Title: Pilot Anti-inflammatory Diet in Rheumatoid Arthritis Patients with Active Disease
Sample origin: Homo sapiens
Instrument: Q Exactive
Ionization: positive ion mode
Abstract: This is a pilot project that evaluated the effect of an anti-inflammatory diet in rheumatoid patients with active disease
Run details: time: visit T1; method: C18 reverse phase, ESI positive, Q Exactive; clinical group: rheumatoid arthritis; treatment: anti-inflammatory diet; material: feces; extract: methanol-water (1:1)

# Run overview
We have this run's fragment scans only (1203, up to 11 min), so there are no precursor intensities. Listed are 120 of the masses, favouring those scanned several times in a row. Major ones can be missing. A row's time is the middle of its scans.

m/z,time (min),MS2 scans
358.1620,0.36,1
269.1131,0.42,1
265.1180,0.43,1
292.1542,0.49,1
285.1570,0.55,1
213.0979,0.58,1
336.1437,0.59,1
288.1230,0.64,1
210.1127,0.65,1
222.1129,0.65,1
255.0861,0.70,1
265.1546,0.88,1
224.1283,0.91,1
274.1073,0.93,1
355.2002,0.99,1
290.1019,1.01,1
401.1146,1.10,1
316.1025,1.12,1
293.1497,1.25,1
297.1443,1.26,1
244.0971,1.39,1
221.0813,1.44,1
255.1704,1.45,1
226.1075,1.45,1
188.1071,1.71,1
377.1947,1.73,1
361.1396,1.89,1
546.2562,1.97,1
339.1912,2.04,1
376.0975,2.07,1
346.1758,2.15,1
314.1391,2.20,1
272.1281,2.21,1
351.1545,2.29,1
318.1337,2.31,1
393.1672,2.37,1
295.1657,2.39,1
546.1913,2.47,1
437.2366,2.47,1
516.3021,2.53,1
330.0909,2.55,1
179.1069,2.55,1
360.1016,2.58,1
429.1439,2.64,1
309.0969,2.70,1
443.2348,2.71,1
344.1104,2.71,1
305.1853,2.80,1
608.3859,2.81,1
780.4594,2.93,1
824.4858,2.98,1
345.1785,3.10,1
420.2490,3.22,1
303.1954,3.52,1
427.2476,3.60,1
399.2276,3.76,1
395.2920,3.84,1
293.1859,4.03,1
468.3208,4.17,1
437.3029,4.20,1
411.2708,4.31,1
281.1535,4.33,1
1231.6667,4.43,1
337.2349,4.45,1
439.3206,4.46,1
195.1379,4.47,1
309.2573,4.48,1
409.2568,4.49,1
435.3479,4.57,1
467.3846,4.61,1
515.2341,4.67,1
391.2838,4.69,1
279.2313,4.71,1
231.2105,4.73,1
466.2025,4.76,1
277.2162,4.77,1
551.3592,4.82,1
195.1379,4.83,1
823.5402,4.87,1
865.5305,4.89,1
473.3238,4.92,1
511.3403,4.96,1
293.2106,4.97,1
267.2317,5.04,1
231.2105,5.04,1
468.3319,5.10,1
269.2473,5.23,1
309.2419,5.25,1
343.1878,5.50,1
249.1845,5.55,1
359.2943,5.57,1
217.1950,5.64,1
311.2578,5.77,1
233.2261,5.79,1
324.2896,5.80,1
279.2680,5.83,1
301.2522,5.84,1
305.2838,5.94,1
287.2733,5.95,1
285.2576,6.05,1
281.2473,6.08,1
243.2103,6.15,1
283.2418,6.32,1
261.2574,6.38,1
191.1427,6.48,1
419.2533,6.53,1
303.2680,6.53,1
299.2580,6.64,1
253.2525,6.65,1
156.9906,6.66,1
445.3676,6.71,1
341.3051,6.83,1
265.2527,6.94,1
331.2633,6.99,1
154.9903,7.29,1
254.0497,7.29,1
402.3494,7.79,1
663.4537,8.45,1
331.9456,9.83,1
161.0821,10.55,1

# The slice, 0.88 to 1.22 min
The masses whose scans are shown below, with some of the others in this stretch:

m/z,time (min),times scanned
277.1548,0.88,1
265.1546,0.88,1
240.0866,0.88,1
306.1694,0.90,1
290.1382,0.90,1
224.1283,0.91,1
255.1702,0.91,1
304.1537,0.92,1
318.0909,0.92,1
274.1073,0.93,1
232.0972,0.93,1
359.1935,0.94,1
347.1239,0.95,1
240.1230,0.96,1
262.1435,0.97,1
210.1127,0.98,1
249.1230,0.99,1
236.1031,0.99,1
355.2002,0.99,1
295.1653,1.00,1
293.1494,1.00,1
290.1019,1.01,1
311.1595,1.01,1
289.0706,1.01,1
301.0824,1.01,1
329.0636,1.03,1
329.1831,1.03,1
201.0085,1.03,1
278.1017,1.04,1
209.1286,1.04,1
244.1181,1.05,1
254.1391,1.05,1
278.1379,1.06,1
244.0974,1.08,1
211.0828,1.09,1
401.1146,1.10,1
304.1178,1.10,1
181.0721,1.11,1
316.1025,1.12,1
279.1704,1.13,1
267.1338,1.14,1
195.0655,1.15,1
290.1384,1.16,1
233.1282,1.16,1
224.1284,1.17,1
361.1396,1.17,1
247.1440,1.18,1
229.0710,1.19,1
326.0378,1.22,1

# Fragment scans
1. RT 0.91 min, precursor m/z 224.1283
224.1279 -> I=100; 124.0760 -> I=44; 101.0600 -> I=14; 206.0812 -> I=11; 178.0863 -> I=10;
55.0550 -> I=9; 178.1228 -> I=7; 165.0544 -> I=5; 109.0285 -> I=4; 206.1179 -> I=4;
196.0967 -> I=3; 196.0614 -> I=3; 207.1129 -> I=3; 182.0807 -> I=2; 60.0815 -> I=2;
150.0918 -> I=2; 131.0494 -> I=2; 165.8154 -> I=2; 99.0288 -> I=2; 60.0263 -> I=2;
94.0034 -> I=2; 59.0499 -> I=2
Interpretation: Composition C12H18NO3+; not identified further. Estimated probability 0.98.
Peak formulas, by exact mass:
- m/z 224.1279 C12H18NO3+ precursor
- m/z 206.1179 C12H16NO2+ loss of H2O
- m/z 196.0967 C10H14NO3+ loss of C2H4
- m/z 182.0807 C9H12NO3+ loss of C3H6
- m/z 178.1228 C11H16NO+ loss of CH2O2
- m/z 178.0863 C10H12NO2+ loss of C2H6O
- m/z 165.0544 C9H9O3+ loss of C3H9N
- m/z 150.0918 C9H12NO+ loss of C3H6O2
- m/z 131.0494 C9H7O+
- m/z 124.0760 C7H10NO+ loss of C5H8O2
- m/z 109.0285 C6H5O2+ loss of C6H13NO
- m/z 101.0600 C5H9O2+ loss of C7H9NO
- m/z 60.0815 C3H10N+ loss of C9H8O3
- m/z 59.0499 C3H7O+ loss of C9H11NO2
- m/z 55.0550 C4H7+ loss of C8H11NO3

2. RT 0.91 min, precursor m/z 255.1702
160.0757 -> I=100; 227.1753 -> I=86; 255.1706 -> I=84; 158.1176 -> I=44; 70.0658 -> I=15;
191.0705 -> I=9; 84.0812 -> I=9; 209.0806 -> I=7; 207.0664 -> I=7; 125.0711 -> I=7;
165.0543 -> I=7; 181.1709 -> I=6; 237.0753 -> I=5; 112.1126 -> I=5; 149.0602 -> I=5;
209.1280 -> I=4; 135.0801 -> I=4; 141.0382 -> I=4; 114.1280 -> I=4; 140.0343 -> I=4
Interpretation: Tentative composition C13H23N2O3+. Estimated probability 0.76. Likely class: Carboxylic acids and derivatives.
Peak formulas, by exact mass:
- m/z 255.1706 C13H23N2O3+ precursor
- m/z 227.1753 C12H23N2O2+ loss of CO
- m/z 209.1280 C11H17N2O2+ loss of C2H6O
- m/z 181.1709 C11H21N2+ loss of C2H2O3
- m/z 160.0757 C10H10NO+
- m/z 158.1176 C8H16NO2+ loss of C5H7NO
- m/z 135.0801 C9H11O+ loss of C4H12N2O2
- m/z 125.0711 C6H9N2O+ loss of C7H14O2
- m/z 112.1126 C7H14N+ loss of C6H9NO3
- m/z 84.0812 C5H10N+ loss of C8H13NO3
- m/z 70.0658 C4H8N+ loss of C9H15NO3

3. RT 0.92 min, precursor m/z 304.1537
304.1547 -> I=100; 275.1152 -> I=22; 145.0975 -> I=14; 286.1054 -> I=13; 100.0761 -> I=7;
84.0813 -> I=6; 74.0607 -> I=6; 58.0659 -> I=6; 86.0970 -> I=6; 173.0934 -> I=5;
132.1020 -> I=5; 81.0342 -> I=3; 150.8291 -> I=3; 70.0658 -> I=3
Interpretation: Small ions: 145.0975 C6H13N2O2+, 132.1020 C6H14NO2+, 100.0761 C5H10NO+, 86.0970 C5H12N+, 84.0813 C5H10N+, 81.0342 C5H5O+, 74.0607 C3H8NO+, 70.0658 C4H8N+, 58.0659 C3H8N+.

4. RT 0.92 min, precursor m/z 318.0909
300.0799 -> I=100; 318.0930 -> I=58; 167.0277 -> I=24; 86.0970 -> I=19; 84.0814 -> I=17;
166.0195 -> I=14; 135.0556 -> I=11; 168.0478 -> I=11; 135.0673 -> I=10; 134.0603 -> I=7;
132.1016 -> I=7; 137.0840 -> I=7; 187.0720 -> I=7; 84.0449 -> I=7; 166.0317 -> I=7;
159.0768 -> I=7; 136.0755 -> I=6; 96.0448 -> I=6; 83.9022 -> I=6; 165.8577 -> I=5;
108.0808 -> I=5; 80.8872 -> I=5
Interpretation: C15H16N3O3S+; most likely C15H15N3O3S as [M+H]+. No structure assigned. Estimated probability 0.82. Likely class: Benzimidazoles.
Structure candidates for C15H15N3O3S [M+H]+, most likely first:
- Cc1c(CSc2nc3ccc(O)cc3[nH]2)[nH]cc(CO)c1=O (in silico), p=10%
- none of these, p=90%
Peak formulas, by exact mass:
- m/z 318.0930 C15H16N3O3S+ precursor
- m/z 300.0799 C15H14N3O2S+ loss of H2O
- m/z 168.0478 C8H10NOS+ loss of C7H6N2O2
- m/z 167.0277 C7H7N2OS+ loss of C8H9NO2
- m/z 166.0317 C8H8NOS+ loss of C7H8N2O2
- m/z 166.0195 C7H6N2OS+•
- m/z 159.0768 C6H11N2O3+ loss of C9H5NS
- m/z 136.0755 C8H10NO+ loss of C7H6N2O2S
- m/z 135.0673 C8H9NO+•
- m/z 135.0556 C7H7N2O+ loss of C8H9NO2S
- m/z 134.0603 C8H8NO+ loss of C7H8N2O2S
- m/z 108.0808 C7H10N+
- m/z 96.0448 C5H6NO+
- m/z 84.0814 C5H10N+
- m/z 84.0449 C4H6NO+

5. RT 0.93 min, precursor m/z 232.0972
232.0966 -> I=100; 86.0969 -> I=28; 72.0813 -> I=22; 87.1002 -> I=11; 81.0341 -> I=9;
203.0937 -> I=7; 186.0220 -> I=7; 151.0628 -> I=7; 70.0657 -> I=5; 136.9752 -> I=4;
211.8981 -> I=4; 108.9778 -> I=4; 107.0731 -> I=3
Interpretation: Tentative composition C13H14NO3+. Another ion of the same compound would help confirm this.

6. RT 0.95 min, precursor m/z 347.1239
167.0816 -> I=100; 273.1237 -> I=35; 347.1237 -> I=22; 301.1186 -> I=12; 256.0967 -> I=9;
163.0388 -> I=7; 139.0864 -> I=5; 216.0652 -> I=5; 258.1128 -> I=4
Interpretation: C17H19N2O6+; most likely C17H18N2O6 as [M+H]+. No structure assigned. Estimated probability 0.96.
Peak formulas, by exact mass:
- m/z 347.1237 C17H19N2O6+ precursor
- m/z 301.1186 C16H17N2O4+ loss of CH2O2
- m/z 273.1237 C15H17N2O3+ loss of C2H2O3
- m/z 256.0967 C15H14NO3+ loss of C2H5NO3
- m/z 216.0652 C12H10NO3+ loss of C5H9NO3
- m/z 167.0816 C8H11N2O2+ loss of C9H8O4
- m/z 163.0388 C9H7O3+ loss of C8H12N2O3
- m/z 139.0864 C7H11N2O+

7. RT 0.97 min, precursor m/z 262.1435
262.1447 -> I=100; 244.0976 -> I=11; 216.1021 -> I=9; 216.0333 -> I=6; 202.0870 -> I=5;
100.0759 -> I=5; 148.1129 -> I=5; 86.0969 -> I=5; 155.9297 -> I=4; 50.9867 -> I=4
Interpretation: Tentative composition C15H20NO3+. Another ion of the same compound would help confirm this. Estimated probability 0.52.
Peak formulas, by exact mass:
- m/z 262.1447 C15H20NO3+ precursor
- m/z 216.1021 C13H14NO2+ loss of C2H6O
- m/z 202.0870 C12H12NO2+ loss of C3H8O
- m/z 148.1129 C10H14N+ loss of C5H6O3
- m/z 100.0759 C5H10NO+ loss of C10H10O2
- m/z 86.0969 C5H12N+ loss of C10H8O3

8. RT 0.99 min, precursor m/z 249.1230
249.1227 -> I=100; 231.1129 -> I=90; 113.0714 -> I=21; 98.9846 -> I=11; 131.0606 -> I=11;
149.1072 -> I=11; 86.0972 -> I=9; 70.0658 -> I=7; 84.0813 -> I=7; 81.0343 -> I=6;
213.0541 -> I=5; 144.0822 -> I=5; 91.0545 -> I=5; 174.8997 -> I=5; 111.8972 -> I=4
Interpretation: C13H17N2O3+; most likely C13H16N2O3 as [M+H]+. No structure assigned. Estimated probability 0.72.
Peak formulas, by exact mass:
- m/z 249.1227 C13H17N2O3+ precursor
- m/z 231.1129 C13H15N2O2+ loss of H2O
- m/z 149.1072 C9H13N2+ loss of C4H4O3
- m/z 131.0606 C8H7N2+ loss of C5H10O3
- m/z 113.0714 C5H9N2O+ loss of C8H8O2
- m/z 91.0545 C7H7+ loss of C6H10N2O3
- m/z 86.0972 C5H12N+ loss of C8H5NO3
- m/z 84.0813 C5H10N+ loss of C8H7NO3
- m/z 81.0343 C5H5O+ loss of C8H12N2O2
- m/z 70.0658 C4H8N+ loss of C9H9NO3

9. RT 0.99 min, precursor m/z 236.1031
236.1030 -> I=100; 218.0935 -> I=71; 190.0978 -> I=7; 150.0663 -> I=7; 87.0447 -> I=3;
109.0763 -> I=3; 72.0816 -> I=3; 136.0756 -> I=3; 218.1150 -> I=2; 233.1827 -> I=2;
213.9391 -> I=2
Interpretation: C11H14N3O3+; most likely C11H13N3O3 as [M+H]+. No structure assigned. Estimated probability 0.97. Likely class: Carboxylic acids and derivatives.
Peak formulas, by exact mass:
- m/z 236.1030 C11H14N3O3+ precursor
- m/z 218.0935 C11H12N3O2+ loss of H2O
- m/z 190.0978 C10H12N3O+ loss of CH2O2
- m/z 150.0663 C7H8N3O+ loss of C4H6O2
- m/z 87.0447 C4H7O2+ loss of C7H7N3O

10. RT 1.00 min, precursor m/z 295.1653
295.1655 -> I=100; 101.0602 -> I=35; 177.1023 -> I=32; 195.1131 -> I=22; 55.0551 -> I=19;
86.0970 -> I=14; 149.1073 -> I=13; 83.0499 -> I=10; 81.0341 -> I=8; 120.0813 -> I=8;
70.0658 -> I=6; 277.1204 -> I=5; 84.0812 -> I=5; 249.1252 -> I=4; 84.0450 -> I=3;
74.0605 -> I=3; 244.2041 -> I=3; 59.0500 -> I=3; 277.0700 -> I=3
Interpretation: Composition C15H23N2O4+; not identified further. Estimated probability 0.95.
Peak formulas, by exact mass:
- m/z 295.1655 C15H23N2O4+ precursor
- m/z 195.1131 C10H15N2O2+ loss of C5H8O2
- m/z 177.1023 C10H13N2O+ loss of C5H10O3
- m/z 149.1073 C9H13N2+ loss of C6H10O4
- m/z 120.0813 C8H10N+ loss of C7H13NO4
- m/z 101.0602 C5H9O2+ loss of C10H14N2O2
- m/z 86.0970 C5H12N+
- m/z 84.0812 C5H10N+
- m/z 84.0450 C4H6NO+
- m/z 83.0499 C5H7O+
- m/z 81.0341 C5H5O+
- m/z 74.0605 C3H8NO+
- m/z 70.0658 C4H8N+
- m/z 59.0500 C3H7O+
- m/z 55.0551 C4H7+

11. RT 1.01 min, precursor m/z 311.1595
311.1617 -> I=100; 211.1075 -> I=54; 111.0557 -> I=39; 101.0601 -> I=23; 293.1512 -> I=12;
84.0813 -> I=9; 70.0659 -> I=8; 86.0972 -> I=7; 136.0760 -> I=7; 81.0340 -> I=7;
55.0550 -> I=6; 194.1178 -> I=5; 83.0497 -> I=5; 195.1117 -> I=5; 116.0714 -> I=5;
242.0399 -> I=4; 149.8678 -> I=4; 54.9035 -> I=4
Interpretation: Tentative composition C15H23N2O5+. Another ion of the same compound would help confirm this. Estimated probability 0.87.
Peak formulas, by exact mass:
- m/z 311.1617 C15H23N2O5+ precursor
- m/z 293.1512 C15H21N2O4+ loss of H2O
- m/z 211.1075 C10H15N2O3+ loss of C5H8O2
- m/z 194.1178 C11H16NO2+ loss of C4H7NO3
- m/z 136.0760 C8H10NO+ loss of C7H13NO4
- m/z 116.0714 C5H10NO2+ loss of C10H13NO3
- m/z 111.0557 C5H7N2O+
- m/z 101.0601 C5H9O2+
- m/z 86.0972 C5H12N+
- m/z 84.0813 C5H10N+
- m/z 83.0497 C5H7O+
- m/z 81.0340 C5H5O+
- m/z 70.0659 C4H8N+
- m/z 55.0550 C4H7+

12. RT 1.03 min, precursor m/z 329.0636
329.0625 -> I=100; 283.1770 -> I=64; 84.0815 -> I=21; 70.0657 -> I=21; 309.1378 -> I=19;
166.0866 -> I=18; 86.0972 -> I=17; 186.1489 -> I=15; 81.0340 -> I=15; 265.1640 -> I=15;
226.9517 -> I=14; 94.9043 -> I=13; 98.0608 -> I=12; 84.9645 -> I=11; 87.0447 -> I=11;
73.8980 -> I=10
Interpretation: Small ions: 98.0608 C5H8NO+, 87.0447 C4H7O2+, 86.0972 C5H12N+, 84.0815 C5H10N+, 81.0340 C5H5O+, 70.0657 C4H8N+.

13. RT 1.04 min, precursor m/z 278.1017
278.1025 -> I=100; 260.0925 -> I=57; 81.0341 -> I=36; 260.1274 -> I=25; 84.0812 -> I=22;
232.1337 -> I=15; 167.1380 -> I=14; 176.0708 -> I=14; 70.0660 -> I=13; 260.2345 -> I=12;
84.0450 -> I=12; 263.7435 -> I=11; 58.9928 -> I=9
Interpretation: Tentative composition C14H16NO5+. Estimated probability 0.55.
Peak formulas, by exact mass:
- m/z 278.1025 C14H16NO5+ precursor
- m/z 260.0925 C14H14NO4+ loss of H2O
- m/z 176.0708 C10H10NO2+ loss of C4H6O3
- m/z 84.0812 C5H10N+ loss of C9H6O5
- m/z 84.0450 C4H6NO+ loss of C10H10O4
- m/z 81.0341 C5H5O+ loss of C9H11NO4
- m/z 70.0660 C4H8N+

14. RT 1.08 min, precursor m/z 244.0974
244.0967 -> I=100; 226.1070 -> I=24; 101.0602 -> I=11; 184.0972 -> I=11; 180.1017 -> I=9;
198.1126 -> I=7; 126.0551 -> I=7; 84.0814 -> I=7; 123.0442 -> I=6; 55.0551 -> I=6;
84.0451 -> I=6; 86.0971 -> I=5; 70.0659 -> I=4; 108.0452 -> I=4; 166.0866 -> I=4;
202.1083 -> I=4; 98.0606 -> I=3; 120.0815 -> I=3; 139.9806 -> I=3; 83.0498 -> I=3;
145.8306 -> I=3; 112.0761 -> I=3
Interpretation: Small ions: 126.0551 C6H8NO2+, 123.0442 C7H7O2+, 120.0815 C8H10N+, 112.0761 C6H10NO+, 108.0452 C6H6NO+, 98.0606 C5H8NO+, 86.0971 C5H12N+, 84.0451 C4H6NO+, 83.0498 C5H7O+, 70.0659 C4H8N+.

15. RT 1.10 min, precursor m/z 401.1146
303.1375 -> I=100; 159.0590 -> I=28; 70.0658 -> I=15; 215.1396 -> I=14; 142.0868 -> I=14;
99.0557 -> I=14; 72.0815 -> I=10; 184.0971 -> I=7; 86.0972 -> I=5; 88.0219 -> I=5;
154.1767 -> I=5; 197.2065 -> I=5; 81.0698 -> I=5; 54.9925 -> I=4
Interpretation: Tentatively S-acetylphosphopantotheine, CC(=O)SCCNC(=O)CCNC(=O)C(O)C(C)(C)COP(=O)(O)O (C13H25N2O8PS, [M+H]+). Estimated probability 0.64. Likely class: Carboxylic acids and derivatives.
Structure candidates for C13H25N2O8PS [M+H]+, most likely first:
- S-acetylphosphopantotheine, CC(=O)SCCNC(=O)CCNC(=O)C(O)C(C)(C)COP(=O)(O)O, p=64%
- none of these, p=36%
Peak formulas, by exact mass:
- m/z 303.1375 C13H23N2O4S+ loss of H3PO4
- m/z 215.1396 C10H19N2O3+ loss of C3H7O5PS
- m/z 184.0971 C9H14NO3+
- m/z 159.0590 C6H11N2OS+
- m/z 142.0868 C7H12NO2+
- m/z 99.0557 C4H7N2O+
- m/z 88.0219 C3H6NS+
- m/z 86.0972 C5H12N+
- m/z 81.0698 C6H9+
- m/z 72.0815 C4H10N+
- m/z 70.0658 C4H8N+

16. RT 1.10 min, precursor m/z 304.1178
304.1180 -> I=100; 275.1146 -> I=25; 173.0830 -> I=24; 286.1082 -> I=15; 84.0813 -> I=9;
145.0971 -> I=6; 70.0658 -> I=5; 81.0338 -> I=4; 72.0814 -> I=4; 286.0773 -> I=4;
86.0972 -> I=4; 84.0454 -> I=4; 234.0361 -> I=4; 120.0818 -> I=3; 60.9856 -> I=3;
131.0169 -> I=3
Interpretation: Precursor loses H2O to 286.1082. Small ions: 145.0971 C6H13N2O2+, 86.0972 C5H12N+, 84.0813 C5H10N+, 81.0338 C5H5O+, 72.0814 C4H10N+, 70.0658 C4H8N+.

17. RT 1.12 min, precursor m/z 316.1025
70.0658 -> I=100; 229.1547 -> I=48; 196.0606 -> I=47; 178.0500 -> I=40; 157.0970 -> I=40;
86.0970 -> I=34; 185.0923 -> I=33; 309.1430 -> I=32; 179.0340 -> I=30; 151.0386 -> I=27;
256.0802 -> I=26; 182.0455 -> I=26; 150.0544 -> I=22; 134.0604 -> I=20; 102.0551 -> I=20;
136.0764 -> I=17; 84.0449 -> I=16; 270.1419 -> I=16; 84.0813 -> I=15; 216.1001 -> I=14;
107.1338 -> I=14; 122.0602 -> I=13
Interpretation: Small ions: 136.0764 C8H10NO+, 122.0602 C7H8NO+, 102.0551 C4H8NO2+, 86.0970 C5H12N+, 84.0813 C5H10N+, 84.0449 C4H6NO+, 70.0658 C4H8N+.

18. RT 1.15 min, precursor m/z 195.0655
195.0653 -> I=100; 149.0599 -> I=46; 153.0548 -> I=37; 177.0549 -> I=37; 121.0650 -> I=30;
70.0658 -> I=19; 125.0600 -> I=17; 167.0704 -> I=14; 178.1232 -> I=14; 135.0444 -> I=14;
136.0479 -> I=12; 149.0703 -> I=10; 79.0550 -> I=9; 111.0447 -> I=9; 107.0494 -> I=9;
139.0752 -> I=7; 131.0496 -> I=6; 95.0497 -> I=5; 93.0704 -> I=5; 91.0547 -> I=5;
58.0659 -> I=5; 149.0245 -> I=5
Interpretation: Precursor loses H2O to 177.0549, C2H2O to 153.0548, CH2O2 to 149.0599, C2H2O3 to 121.0650. Small ions: 153.0548 C8H9O3+, 125.0600 C7H9O2+, 121.0650 C8H9O+, 111.0447 C6H7O2+, 107.0494 C7H7O+, 95.0497 C6H7O+, 93.0704 C7H9+, 91.0547 C7H7+, 79.0550 C6H7+, 58.0659 C3H8N+.

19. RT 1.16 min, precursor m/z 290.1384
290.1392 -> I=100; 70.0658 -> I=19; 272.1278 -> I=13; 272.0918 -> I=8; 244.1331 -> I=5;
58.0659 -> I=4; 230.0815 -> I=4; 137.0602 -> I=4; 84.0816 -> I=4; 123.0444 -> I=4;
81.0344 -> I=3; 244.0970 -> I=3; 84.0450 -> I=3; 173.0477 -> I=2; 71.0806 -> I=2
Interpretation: Composition C16H20NO4+; not identified further. Estimated probability 1.00.
Structure candidates for C16H19NO4 [M+H]+, most likely first:
- Benzoylecgonine, CN1C2CCC1C(C(=O)O)C(OC(=O)c1ccccc1)C2, p=26%
- none of these, p=74%
Peak formulas, by exact mass:
- m/z 290.1392 C16H20NO4+ precursor
- m/z 272.1278 C16H18NO3+ loss of H2O
- m/z 244.1331 C15H18NO2+ loss of CH2O2
- m/z 244.0970 C14H14NO3+ loss of C2H6O
- m/z 230.0815 C13H12NO3+ loss of C3H8O
- m/z 173.0477 C10H7NO2+•
- m/z 137.0602 C8H9O2+ loss of C8H11NO2
- m/z 123.0444 C7H7O2+ loss of C9H13NO2
- m/z 84.0816 C5H10N+
- m/z 84.0450 C4H6NO+
- m/z 81.0344 C5H5O+
- m/z 70.0658 C4H8N+
- m/z 58.0659 C3H8N+

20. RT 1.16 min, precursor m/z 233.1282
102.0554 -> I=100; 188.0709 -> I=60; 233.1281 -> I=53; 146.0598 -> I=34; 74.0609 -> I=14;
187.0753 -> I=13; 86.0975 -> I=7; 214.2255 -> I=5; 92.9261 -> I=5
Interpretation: Composition C13H17N2O2+; not identified further. Estimated probability 1.00. Likely class: Indoles and derivatives.
Peak formulas, by exact mass:
- m/z 233.1281 C13H17N2O2+ precursor
- m/z 188.0709 C11H10NO2+ loss of C2H7N
- m/z 187.0753 C12H11O2+ loss of CH6N2
- m/z 146.0598 C9H8NO+ loss of C4H9NO
- m/z 102.0554 C4H8NO2+ loss of C9H9N
- m/z 86.0975 C5H12N+ loss of C8H5NO2
- m/z 74.0609 C3H8NO+ loss of C10H9NO

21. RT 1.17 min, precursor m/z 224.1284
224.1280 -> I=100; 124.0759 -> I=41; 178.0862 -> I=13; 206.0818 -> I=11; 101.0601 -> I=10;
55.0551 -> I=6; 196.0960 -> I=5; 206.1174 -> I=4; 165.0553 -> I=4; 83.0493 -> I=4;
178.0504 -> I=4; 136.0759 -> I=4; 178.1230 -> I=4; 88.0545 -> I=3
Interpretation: Composition C12H18NO3+; not identified further. Estimated probability 1.00.
Peak formulas, by exact mass:
- m/z 224.1280 C12H18NO3+ precursor
- m/z 206.1174 C12H16NO2+ loss of H2O
- m/z 178.1230 C11H16NO+ loss of CH2O2
- m/z 178.0862 C10H12NO2+ loss of C2H6O
- m/z 165.0553 C9H9O3+ loss of C3H9N
- m/z 136.0759 C8H10NO+ loss of C4H8O2
- m/z 124.0759 C7H10NO+ loss of C5H8O2
- m/z 101.0601 C5H9O2+ loss of C7H9NO
- m/z 83.0493 C5H7O+ loss of C7H11NO2
- m/z 55.0551 C4H7+ loss of C8H11NO3

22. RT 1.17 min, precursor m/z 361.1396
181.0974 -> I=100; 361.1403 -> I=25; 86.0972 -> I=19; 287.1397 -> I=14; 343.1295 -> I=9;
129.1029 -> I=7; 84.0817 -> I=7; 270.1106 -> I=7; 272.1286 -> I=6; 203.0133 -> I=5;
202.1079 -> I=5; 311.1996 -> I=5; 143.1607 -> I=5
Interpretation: C18H21N2O6+; most likely C18H20N2O6 as [M+H]+. No structure assigned. Estimated probability 0.83.
Peak formulas, by exact mass:
- m/z 361.1403 C18H21N2O6+ precursor
- m/z 343.1295 C18H19N2O5+ loss of H2O
- m/z 287.1397 C16H19N2O3+ loss of C2H2O3
- m/z 272.1286 C16H18NO3+ loss of C2H3NO3
- m/z 202.1079 C9H16NO4+ loss of C9H5NO2
- m/z 181.0974 C9H13N2O2+ loss of C9H8O4
- m/z 129.1029 C6H13N2O+
- m/z 86.0972 C5H12N+
- m/z 84.0817 C5H10N+

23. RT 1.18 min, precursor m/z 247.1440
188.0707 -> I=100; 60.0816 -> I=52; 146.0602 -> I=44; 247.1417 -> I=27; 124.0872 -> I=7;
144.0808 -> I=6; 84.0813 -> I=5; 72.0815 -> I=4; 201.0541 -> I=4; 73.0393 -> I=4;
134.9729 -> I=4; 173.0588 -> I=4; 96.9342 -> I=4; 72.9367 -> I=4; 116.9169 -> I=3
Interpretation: Composition C14H19N2O2+; not identified further. Estimated probability 1.00. Likely class: Carboxylic acids and derivatives.
Peak formulas, by exact mass:
- m/z 188.0707 C11H10NO2+ loss of C3H9N
- m/z 146.0602 C9H8NO+ loss of C5H11NO
- m/z 144.0808 C10H10N+ loss of C4H9NO2
- m/z 84.0813 C5H10N+ loss of C9H9NO2
- m/z 73.0393 C2H5N2O+ loss of C12H14O
- m/z 72.0815 C4H10N+ loss of C10H9NO2
- m/z 60.0816 C3H10N+ loss of C11H9NO2

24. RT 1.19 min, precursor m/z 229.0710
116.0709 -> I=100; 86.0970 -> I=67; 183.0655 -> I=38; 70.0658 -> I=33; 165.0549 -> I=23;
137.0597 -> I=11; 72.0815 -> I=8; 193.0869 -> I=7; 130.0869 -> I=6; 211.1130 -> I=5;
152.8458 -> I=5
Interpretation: Precursor loses CH2O2 to 183.0655, CH2O2 + H2O to 165.0549. Small ions: 70.0658 C4H8N+.

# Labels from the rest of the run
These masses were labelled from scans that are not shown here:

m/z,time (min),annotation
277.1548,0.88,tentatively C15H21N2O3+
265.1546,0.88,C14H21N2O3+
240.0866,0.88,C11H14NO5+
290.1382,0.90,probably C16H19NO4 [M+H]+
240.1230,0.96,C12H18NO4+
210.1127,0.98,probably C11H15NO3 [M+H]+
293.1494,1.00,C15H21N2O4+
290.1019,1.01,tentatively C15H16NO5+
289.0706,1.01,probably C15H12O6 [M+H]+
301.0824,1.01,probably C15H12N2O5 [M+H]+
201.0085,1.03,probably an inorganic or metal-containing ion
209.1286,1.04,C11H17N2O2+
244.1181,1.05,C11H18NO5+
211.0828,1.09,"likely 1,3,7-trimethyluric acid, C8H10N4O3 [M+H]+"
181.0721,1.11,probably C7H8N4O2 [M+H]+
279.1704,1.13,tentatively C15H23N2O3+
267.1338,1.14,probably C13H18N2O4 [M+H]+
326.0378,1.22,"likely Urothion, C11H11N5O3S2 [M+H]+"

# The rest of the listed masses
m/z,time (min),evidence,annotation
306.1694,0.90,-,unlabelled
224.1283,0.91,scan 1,C12H18NO3+
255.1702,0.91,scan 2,tentatively C13H23N2O3+
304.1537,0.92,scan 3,unlabelled
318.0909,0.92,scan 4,probably C15H15N3O3S [M+H]+
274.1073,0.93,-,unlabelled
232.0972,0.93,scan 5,tentatively C13H14NO3+
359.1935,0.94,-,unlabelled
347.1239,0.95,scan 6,probably C17H18N2O6 [M+H]+
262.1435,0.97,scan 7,tentatively C15H20NO3+
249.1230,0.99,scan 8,probably C13H16N2O3 [M+H]+
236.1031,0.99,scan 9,probably C11H13N3O3 [M+H]+
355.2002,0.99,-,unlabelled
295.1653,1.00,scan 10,C15H23N2O4+
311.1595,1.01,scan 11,tentatively C15H23N2O5+
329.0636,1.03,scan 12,unlabelled
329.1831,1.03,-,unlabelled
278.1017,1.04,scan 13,tentatively C14H16NO5+
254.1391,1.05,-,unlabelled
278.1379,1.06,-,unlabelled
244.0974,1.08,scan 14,unlabelled
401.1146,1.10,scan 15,"tentatively S-acetylphosphopantotheine, C13H25N2O8PS [M+H]+"
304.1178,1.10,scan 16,unlabelled
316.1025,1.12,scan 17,unlabelled
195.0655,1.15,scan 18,unlabelled
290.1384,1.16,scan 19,C16H20NO4+
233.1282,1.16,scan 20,C13H17N2O2+
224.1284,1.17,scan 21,C12H18NO3+
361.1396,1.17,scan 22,probably C18H20N2O6 [M+H]+
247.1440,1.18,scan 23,C14H19N2O2+
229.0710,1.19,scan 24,unlabelled